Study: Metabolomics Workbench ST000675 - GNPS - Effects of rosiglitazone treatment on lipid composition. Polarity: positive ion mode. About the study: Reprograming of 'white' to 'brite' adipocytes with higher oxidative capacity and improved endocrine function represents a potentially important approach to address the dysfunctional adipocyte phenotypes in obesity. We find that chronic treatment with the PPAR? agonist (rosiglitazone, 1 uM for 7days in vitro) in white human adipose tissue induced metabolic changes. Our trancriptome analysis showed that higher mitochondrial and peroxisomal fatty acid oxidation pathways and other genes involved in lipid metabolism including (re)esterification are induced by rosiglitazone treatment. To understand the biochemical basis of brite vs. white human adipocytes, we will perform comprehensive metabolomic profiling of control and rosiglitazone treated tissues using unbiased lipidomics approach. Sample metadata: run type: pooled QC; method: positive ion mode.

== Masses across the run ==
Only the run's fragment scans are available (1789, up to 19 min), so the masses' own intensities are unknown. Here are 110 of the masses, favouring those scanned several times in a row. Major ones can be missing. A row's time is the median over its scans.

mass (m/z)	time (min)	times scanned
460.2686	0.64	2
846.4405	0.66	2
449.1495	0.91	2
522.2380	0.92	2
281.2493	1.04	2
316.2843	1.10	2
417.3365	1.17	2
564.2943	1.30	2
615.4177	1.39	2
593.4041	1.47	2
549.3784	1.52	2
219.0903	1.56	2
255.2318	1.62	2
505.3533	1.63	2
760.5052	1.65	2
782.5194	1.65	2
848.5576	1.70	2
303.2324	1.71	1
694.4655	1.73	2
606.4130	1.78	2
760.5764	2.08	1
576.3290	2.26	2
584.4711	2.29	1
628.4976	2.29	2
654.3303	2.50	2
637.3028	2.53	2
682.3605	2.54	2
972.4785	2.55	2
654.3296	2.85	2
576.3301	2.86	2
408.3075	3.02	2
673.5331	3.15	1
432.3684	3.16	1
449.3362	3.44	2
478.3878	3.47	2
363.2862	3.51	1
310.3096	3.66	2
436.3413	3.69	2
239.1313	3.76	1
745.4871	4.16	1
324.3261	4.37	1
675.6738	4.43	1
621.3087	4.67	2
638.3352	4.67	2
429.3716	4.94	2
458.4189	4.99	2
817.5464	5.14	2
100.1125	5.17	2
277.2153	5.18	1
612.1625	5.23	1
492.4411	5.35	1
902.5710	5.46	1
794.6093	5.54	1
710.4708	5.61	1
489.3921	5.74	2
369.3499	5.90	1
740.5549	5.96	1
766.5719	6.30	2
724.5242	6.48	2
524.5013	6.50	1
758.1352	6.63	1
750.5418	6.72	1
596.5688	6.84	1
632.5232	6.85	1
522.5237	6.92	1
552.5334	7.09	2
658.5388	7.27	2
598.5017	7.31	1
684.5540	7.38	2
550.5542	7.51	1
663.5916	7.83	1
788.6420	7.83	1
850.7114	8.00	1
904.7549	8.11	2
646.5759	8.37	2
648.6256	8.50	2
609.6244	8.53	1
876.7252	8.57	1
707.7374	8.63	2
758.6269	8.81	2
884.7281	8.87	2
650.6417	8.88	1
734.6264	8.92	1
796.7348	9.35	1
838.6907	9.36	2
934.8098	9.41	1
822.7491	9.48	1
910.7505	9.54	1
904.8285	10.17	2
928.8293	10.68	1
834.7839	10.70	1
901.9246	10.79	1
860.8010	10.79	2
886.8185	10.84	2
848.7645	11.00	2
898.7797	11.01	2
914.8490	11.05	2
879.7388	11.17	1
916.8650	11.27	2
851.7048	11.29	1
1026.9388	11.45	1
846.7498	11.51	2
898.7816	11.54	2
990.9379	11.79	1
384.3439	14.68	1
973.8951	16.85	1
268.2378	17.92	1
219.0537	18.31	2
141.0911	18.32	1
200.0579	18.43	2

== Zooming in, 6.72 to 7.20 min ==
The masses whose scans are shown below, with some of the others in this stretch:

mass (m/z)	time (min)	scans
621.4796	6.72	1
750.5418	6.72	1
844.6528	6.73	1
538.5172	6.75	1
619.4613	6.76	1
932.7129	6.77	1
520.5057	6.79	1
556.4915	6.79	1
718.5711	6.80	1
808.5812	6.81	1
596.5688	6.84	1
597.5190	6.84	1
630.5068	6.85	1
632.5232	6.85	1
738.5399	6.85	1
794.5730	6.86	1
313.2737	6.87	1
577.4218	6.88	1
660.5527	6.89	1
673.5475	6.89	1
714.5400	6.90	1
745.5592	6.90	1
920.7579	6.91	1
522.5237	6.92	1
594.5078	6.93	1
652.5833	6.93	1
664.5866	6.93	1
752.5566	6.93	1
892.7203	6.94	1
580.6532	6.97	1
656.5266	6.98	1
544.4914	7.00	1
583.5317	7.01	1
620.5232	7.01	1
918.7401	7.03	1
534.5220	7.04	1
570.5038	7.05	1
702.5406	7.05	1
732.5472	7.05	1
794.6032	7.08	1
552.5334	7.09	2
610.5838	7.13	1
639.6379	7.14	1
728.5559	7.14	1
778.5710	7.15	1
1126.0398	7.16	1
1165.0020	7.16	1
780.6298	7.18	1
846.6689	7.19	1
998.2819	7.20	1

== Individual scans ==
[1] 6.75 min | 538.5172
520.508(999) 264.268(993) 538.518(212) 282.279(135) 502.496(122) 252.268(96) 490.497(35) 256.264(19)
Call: Level 3: Cer 18:1;O2/16:0 | C34H67NO3 | [M+H]+.
Peak assignments: m/z 538.518 C34H68NO3+ (precursor) | m/z 520.508 C34H66NO2+ (H2O lost) | m/z 502.496 C34H64NO+ (2 H2O lost) | m/z 282.279 C18H36NO+ | m/z 264.268 C18H34N+ | m/z 252.268 C17H34N+

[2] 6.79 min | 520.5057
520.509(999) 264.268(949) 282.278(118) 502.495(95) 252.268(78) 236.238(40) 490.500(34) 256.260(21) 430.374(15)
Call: Appears at about the same time as scan 1, and the two masses fit one molecule, C34H67NO3, as [M+H]+ there and [M+H-H2O]+ here. The ion is then C34H66NO2+.
Peak assignments: m/z 520.509 C34H66NO2+ (precursor) | m/z 502.495 C34H64NO+ (H2O lost) | m/z 282.278 C18H36NO+ | m/z 264.268 C18H34N+ | m/z 252.268 C17H34N+ | m/z 236.238 C16H30N+

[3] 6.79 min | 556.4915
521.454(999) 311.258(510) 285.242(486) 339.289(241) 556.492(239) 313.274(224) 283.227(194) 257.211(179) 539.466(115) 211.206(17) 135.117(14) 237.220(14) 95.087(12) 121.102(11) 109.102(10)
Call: DG 30:1, C33H62O5, [M+NH4]+; diacylglycerol by its class-specific fragments. Only the total of carbons and double bonds is known.
Peak assignments: m/z 556.492 C33H66NO5+ (precursor) | m/z 539.466 C33H63O5+ (NH3 lost) | m/z 521.454 C33H61O4+ (H2O + NH3 lost) | m/z 339.289 C21H39O3+ | m/z 313.274 C19H37O3+ | m/z 311.258 C19H35O3+ | m/z 285.242 C17H33O3+ | m/z 283.227 C17H31O3+ | m/z 257.211 C15H29O3+

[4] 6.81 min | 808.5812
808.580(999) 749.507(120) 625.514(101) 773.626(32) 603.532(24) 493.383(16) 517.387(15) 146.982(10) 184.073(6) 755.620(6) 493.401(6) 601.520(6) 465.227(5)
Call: Best ion formula, uncertain: C44H84NNaO8P+. (p = 0.64). Likely class: Glycerophospholipids.
Peak assignments: m/z 808.580 C44H84NNaO8P+ (precursor) | m/z 749.507 C41H75NaO8P+ (C3H9N lost) | m/z 493.383 C30H54O3P+ | m/z 146.982 C2H5NaO4P+

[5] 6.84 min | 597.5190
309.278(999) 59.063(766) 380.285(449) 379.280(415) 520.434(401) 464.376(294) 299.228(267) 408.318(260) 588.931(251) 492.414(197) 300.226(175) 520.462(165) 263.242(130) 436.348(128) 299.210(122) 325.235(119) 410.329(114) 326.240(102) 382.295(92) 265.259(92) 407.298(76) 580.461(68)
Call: Ion formula C35H69N2O5+; adduct and structure open. This ion alone may not settle the call.

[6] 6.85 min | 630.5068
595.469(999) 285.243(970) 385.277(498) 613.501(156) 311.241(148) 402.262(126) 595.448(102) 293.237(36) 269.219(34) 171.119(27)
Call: Level 3: DG 14:0_22:6 | C39H64O5 | [M+NH4]+.
Peak assignments: m/z 595.469 C39H63O4+ (H2O + NH3 lost) | m/z 402.262 C24H36NO4+ | m/z 285.243 C17H33O3+

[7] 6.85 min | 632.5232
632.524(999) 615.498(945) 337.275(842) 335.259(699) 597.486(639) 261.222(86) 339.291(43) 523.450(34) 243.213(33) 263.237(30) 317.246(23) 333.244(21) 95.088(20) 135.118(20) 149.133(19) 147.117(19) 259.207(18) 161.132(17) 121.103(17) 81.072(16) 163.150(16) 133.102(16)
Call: Lipid: DG 18:2_18:3 (C39H66O5, [M+NH4]+). Chain lengths come from the fragments; sn-positions and double-bond positions are open.
Peak assignments: m/z 632.524 C39H70NO5+ (precursor) | m/z 615.498 C39H67O5+ (NH3 lost) | m/z 597.486 C39H65O4+ (H2O + NH3 lost) | m/z 337.275 C21H37O3+ | m/z 335.259 C21H35O3+ | m/z 261.222 C18H29O+

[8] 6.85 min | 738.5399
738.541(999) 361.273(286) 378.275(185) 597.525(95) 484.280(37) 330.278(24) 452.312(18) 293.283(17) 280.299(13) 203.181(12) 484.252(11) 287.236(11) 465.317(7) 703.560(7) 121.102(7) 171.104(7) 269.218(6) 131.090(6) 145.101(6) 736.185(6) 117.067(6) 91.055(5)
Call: Likely formula C42H76NO7P ([M+H]+, ion C42H77NO7P+). (p = 0.98). Likely class: Glycerophospholipids.
Peak assignments: m/z 738.541 C42H77NO7P+ (precursor) | m/z 597.525 C40H69O3+ | m/z 484.280 C25H43NO6P+ | m/z 452.312 C22H47NO6P+ | m/z 378.275 C19H41NO4P+ | m/z 361.273 C23H37O3+ | m/z 330.278 C22H36NO+ | m/z 293.283 C20H37O+ | m/z 280.299 C19H38N+

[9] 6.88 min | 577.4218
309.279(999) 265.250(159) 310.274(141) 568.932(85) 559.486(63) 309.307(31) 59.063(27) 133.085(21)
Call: Best ion formula, uncertain: C33H62KO5+.
Peak assignments: m/z 309.279 C20H37O2+

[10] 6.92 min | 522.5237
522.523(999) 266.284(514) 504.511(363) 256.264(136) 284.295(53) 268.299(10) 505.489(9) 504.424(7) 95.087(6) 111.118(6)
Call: Ion formula C34H68NO2+; adduct and structure open. (p = 1.00).
Peak assignments: m/z 522.523 C34H68NO2+ (precursor) | m/z 504.511 C34H66NO+ (H2O lost) | m/z 284.295 C18H38NO+ | m/z 266.284 C18H36N+ | m/z 256.264 C16H34NO+

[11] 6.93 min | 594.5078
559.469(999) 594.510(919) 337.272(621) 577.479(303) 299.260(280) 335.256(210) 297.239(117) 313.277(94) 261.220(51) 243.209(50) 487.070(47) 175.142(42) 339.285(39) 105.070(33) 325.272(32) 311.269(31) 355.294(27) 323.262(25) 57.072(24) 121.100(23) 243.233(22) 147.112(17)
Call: DG 33:3, C36H64O5, [M+NH4]+; diacylglycerol by its class-specific fragments.
Peak assignments: m/z 594.510 C36H68NO5+ (precursor) | m/z 577.479 C36H65O5+ (NH3 lost) | m/z 559.469 C36H63O4+ (H2O + NH3 lost) | m/z 337.272 C21H37O3+ | m/z 335.256 C21H35O3+ | m/z 299.260 C18H35O3+ | m/z 261.220 C18H29O+

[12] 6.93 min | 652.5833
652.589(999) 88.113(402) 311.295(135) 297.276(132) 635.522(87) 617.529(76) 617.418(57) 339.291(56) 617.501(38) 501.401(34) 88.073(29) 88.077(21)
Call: Best ion formula, uncertain: C40H78NO5+.

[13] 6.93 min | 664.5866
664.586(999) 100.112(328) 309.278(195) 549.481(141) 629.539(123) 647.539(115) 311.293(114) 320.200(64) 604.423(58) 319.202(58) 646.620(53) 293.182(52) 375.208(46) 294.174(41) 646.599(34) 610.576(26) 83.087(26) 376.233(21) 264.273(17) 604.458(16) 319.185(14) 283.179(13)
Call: Best ion formula, uncertain: C41H78NO5+.

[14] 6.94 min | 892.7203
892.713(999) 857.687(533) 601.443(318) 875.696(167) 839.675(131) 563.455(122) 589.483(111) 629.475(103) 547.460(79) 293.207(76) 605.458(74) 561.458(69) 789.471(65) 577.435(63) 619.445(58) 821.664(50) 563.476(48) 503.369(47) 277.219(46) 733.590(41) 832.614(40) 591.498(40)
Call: Mass differences fit NH3 to 875.696, H2O + NH3 to 857.687. No confident formula. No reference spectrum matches.

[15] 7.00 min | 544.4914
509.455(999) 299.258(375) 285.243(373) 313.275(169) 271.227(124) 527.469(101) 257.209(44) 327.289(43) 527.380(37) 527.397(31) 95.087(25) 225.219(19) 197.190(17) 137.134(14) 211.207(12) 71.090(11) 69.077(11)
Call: [M+NH4]+ of DG 29:0, C32H62O5 (rule-based lipid annotation). Only the total of carbons and double bonds is known.
Peak assignments: m/z 527.469 C32H63O5+ (NH3 lost) | m/z 509.455 C32H61O4+ (H2O + NH3 lost) | m/z 327.289 C20H39O3+ | m/z 313.275 C19H37O3+ | m/z 299.258 C18H35O3+ | m/z 285.243 C17H33O3+ | m/z 271.227 C16H31O3+

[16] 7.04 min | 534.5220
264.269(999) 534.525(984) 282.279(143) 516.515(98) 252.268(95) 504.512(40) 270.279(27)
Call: Ion formula C35H68NO2+; adduct and structure open. (p = 1.00). Likely class: Sphingolipids.
Peak assignments: m/z 534.525 C35H68NO2+ (precursor) | m/z 516.515 C35H66NO+ (H2O lost) | m/z 282.279 C18H36NO+ | m/z 264.269 C18H34N+ | m/z 252.268 C17H34N+

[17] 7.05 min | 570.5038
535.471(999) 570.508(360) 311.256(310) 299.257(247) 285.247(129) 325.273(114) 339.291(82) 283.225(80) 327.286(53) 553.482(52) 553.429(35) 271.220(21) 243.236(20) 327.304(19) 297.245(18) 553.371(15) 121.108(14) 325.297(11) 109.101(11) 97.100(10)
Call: Lipid: DG 31:1 (C34H64O5, [M+NH4]+).
Peak assignments: m/z 570.508 C34H68NO5+ (precursor) | m/z 553.482 C34H65O5+ (NH3 lost) | m/z 535.471 C34H63O4+ (H2O + NH3 lost) | m/z 339.291 C21H39O3+ | m/z 325.273 C20H37O3+ | m/z 311.256 C19H35O3+ | m/z 299.257 C18H35O3+

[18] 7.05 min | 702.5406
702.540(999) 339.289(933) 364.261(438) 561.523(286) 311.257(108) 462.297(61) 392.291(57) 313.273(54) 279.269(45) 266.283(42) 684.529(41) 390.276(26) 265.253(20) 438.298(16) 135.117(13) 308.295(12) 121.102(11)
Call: Likely formula C39H76NO7P ([M+H]+, ion C39H77NO7P+). (p = 1.00). Likely class: Glycerophospholipids.
Peak assignments: m/z 702.540 C39H77NO7P+ (precursor) | m/z 684.529 C39H75NO6P+ (H2O lost) | m/z 561.523 C37H69O3+ | m/z 462.297 C23H45NO6P+ | m/z 392.291 C20H43NO4P+ | m/z 339.289 C21H39O3+ | m/z 313.273 C19H37O3+ | m/z 311.257 C19H35O3+ | m/z 279.269 C19H35O+ | m/z 266.283 C18H36N+

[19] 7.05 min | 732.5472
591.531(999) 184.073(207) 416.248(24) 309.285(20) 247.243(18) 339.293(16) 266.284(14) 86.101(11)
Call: Ion formula C40H79NO8P+; adduct and structure open. (p = 0.99). Likely class: Glycerophospholipids.
Peak assignments: m/z 591.531 C38H71O4+ | m/z 184.073 C5H15NO4P+

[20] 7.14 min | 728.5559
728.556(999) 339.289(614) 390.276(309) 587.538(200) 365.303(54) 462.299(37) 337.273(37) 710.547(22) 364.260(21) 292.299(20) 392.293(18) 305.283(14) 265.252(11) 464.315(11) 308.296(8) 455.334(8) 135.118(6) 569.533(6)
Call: Likely formula C41H78NO7P ([M+H]+, ion C41H79NO7P+). (p = 0.97). Likely class: Glycerophospholipids.
Peak assignments: m/z 728.556 C41H79NO7P+ (precursor) | m/z 587.538 C39H71O3+ | m/z 462.299 C23H45NO6P+ | m/z 390.276 C20H41NO4P+ | m/z 365.303 C23H41O3+ | m/z 339.289 C21H39O3+ | m/z 337.273 C21H37O3+

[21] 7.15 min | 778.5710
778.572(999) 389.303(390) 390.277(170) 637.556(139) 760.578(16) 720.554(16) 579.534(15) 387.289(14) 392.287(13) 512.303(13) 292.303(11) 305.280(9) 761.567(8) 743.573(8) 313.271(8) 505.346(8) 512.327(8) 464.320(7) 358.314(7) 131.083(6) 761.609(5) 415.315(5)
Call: Likely formula C45H80NO7P ([M+H]+, ion C45H81NO7P+). (p = 0.97). Likely class: Glycerophospholipids.
Peak assignments: m/z 778.572 C45H81NO7P+ (precursor) | m/z 637.556 C43H73O3+ | m/z 389.303 C25H41O3+

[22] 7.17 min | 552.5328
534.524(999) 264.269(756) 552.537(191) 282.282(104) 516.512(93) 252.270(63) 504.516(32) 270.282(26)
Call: Cer 18:1;O2/17:0, C35H69NO3, [M+H]+; ceramide by its class-specific fragments. Double-bond positions are not determined.
Peak assignments: m/z 552.537 C35H70NO3+ (precursor) | m/z 534.524 C35H68NO2+ (H2O lost) | m/z 516.512 C35H66NO+ (2 H2O lost) | m/z 264.269 C18H34N+ | m/z 252.270 C17H34N+

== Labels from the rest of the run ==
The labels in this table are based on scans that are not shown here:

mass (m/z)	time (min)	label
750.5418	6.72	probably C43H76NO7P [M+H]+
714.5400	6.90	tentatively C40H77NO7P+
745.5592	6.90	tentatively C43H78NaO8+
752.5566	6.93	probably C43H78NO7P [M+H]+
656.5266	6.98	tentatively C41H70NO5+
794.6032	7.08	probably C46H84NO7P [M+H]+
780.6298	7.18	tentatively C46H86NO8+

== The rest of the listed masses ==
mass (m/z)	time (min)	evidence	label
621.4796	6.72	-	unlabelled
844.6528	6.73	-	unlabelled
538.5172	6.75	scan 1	Cer 18:1;O2/16:0, C34H67NO3 [M+H]+
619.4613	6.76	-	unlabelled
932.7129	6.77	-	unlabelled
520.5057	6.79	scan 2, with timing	probably [M+H-H2O]+ of the molecule that gives 538.5172 (Cer 18:1;O2/16:0)
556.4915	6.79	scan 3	DG 30:1, C33H62O5 [M+NH4]+
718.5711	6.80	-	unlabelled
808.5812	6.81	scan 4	tentatively C44H84NNaO8P+
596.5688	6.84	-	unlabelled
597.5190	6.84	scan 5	probably C35H69N2O5+
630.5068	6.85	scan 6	DG 14:0_22:6, C39H64O5 [M+NH4]+
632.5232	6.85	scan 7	DG 18:2_18:3, C39H66O5 [M+NH4]+
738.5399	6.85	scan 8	probably C42H76NO7P [M+H]+
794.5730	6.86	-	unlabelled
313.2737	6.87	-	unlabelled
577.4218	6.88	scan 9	tentatively C33H62KO5+
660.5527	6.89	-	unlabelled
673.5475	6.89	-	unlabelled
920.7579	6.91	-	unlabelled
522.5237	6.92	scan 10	C34H68NO2+
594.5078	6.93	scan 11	DG 33:3, C36H64O5 [M+NH4]+
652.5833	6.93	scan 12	tentatively C40H78NO5+
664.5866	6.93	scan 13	tentatively C41H78NO5+
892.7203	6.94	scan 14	unlabelled
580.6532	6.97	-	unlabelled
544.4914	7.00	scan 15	DG 29:0, C32H62O5 [M+NH4]+
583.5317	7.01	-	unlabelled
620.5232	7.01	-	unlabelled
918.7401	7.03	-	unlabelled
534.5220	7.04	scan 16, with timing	probably [M+H-H2O]+ of the molecule that gives 552.5334 (Cer 18:1;O2/17:0)
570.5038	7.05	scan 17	DG 31:1, C34H64O5 [M+NH4]+
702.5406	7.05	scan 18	probably C39H76NO7P [M+H]+
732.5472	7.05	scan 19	C40H79NO8P+
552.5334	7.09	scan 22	Cer 18:1;O2/17:0, C35H69NO3 [M+H]+
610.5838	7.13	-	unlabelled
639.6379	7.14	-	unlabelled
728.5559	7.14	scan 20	probably C41H78NO7P [M+H]+
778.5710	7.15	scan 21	probably C45H80NO7P [M+H]+
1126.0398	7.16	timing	probably [2M+Na]+ of the molecule that gives 552.5334 (Cer 18:1;O2/17:0)
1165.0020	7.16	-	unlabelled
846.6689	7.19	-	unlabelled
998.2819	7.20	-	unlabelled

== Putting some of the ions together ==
- At 6.75 min, 2 masses probably come from one molecule, Cer 18:1;O2/16:0 (C34H67NO3): 538.5172 [M+H]+ and 520.5057 [M+H-H2O]+.
- At 7.09 min, 3 masses probably come from one molecule, Cer 18:1;O2/17:0 (C35H69NO3): 552.5334 [M+H]+, 534.5220 [M+H-H2O]+ and 1126.0398 [2M+Na]+.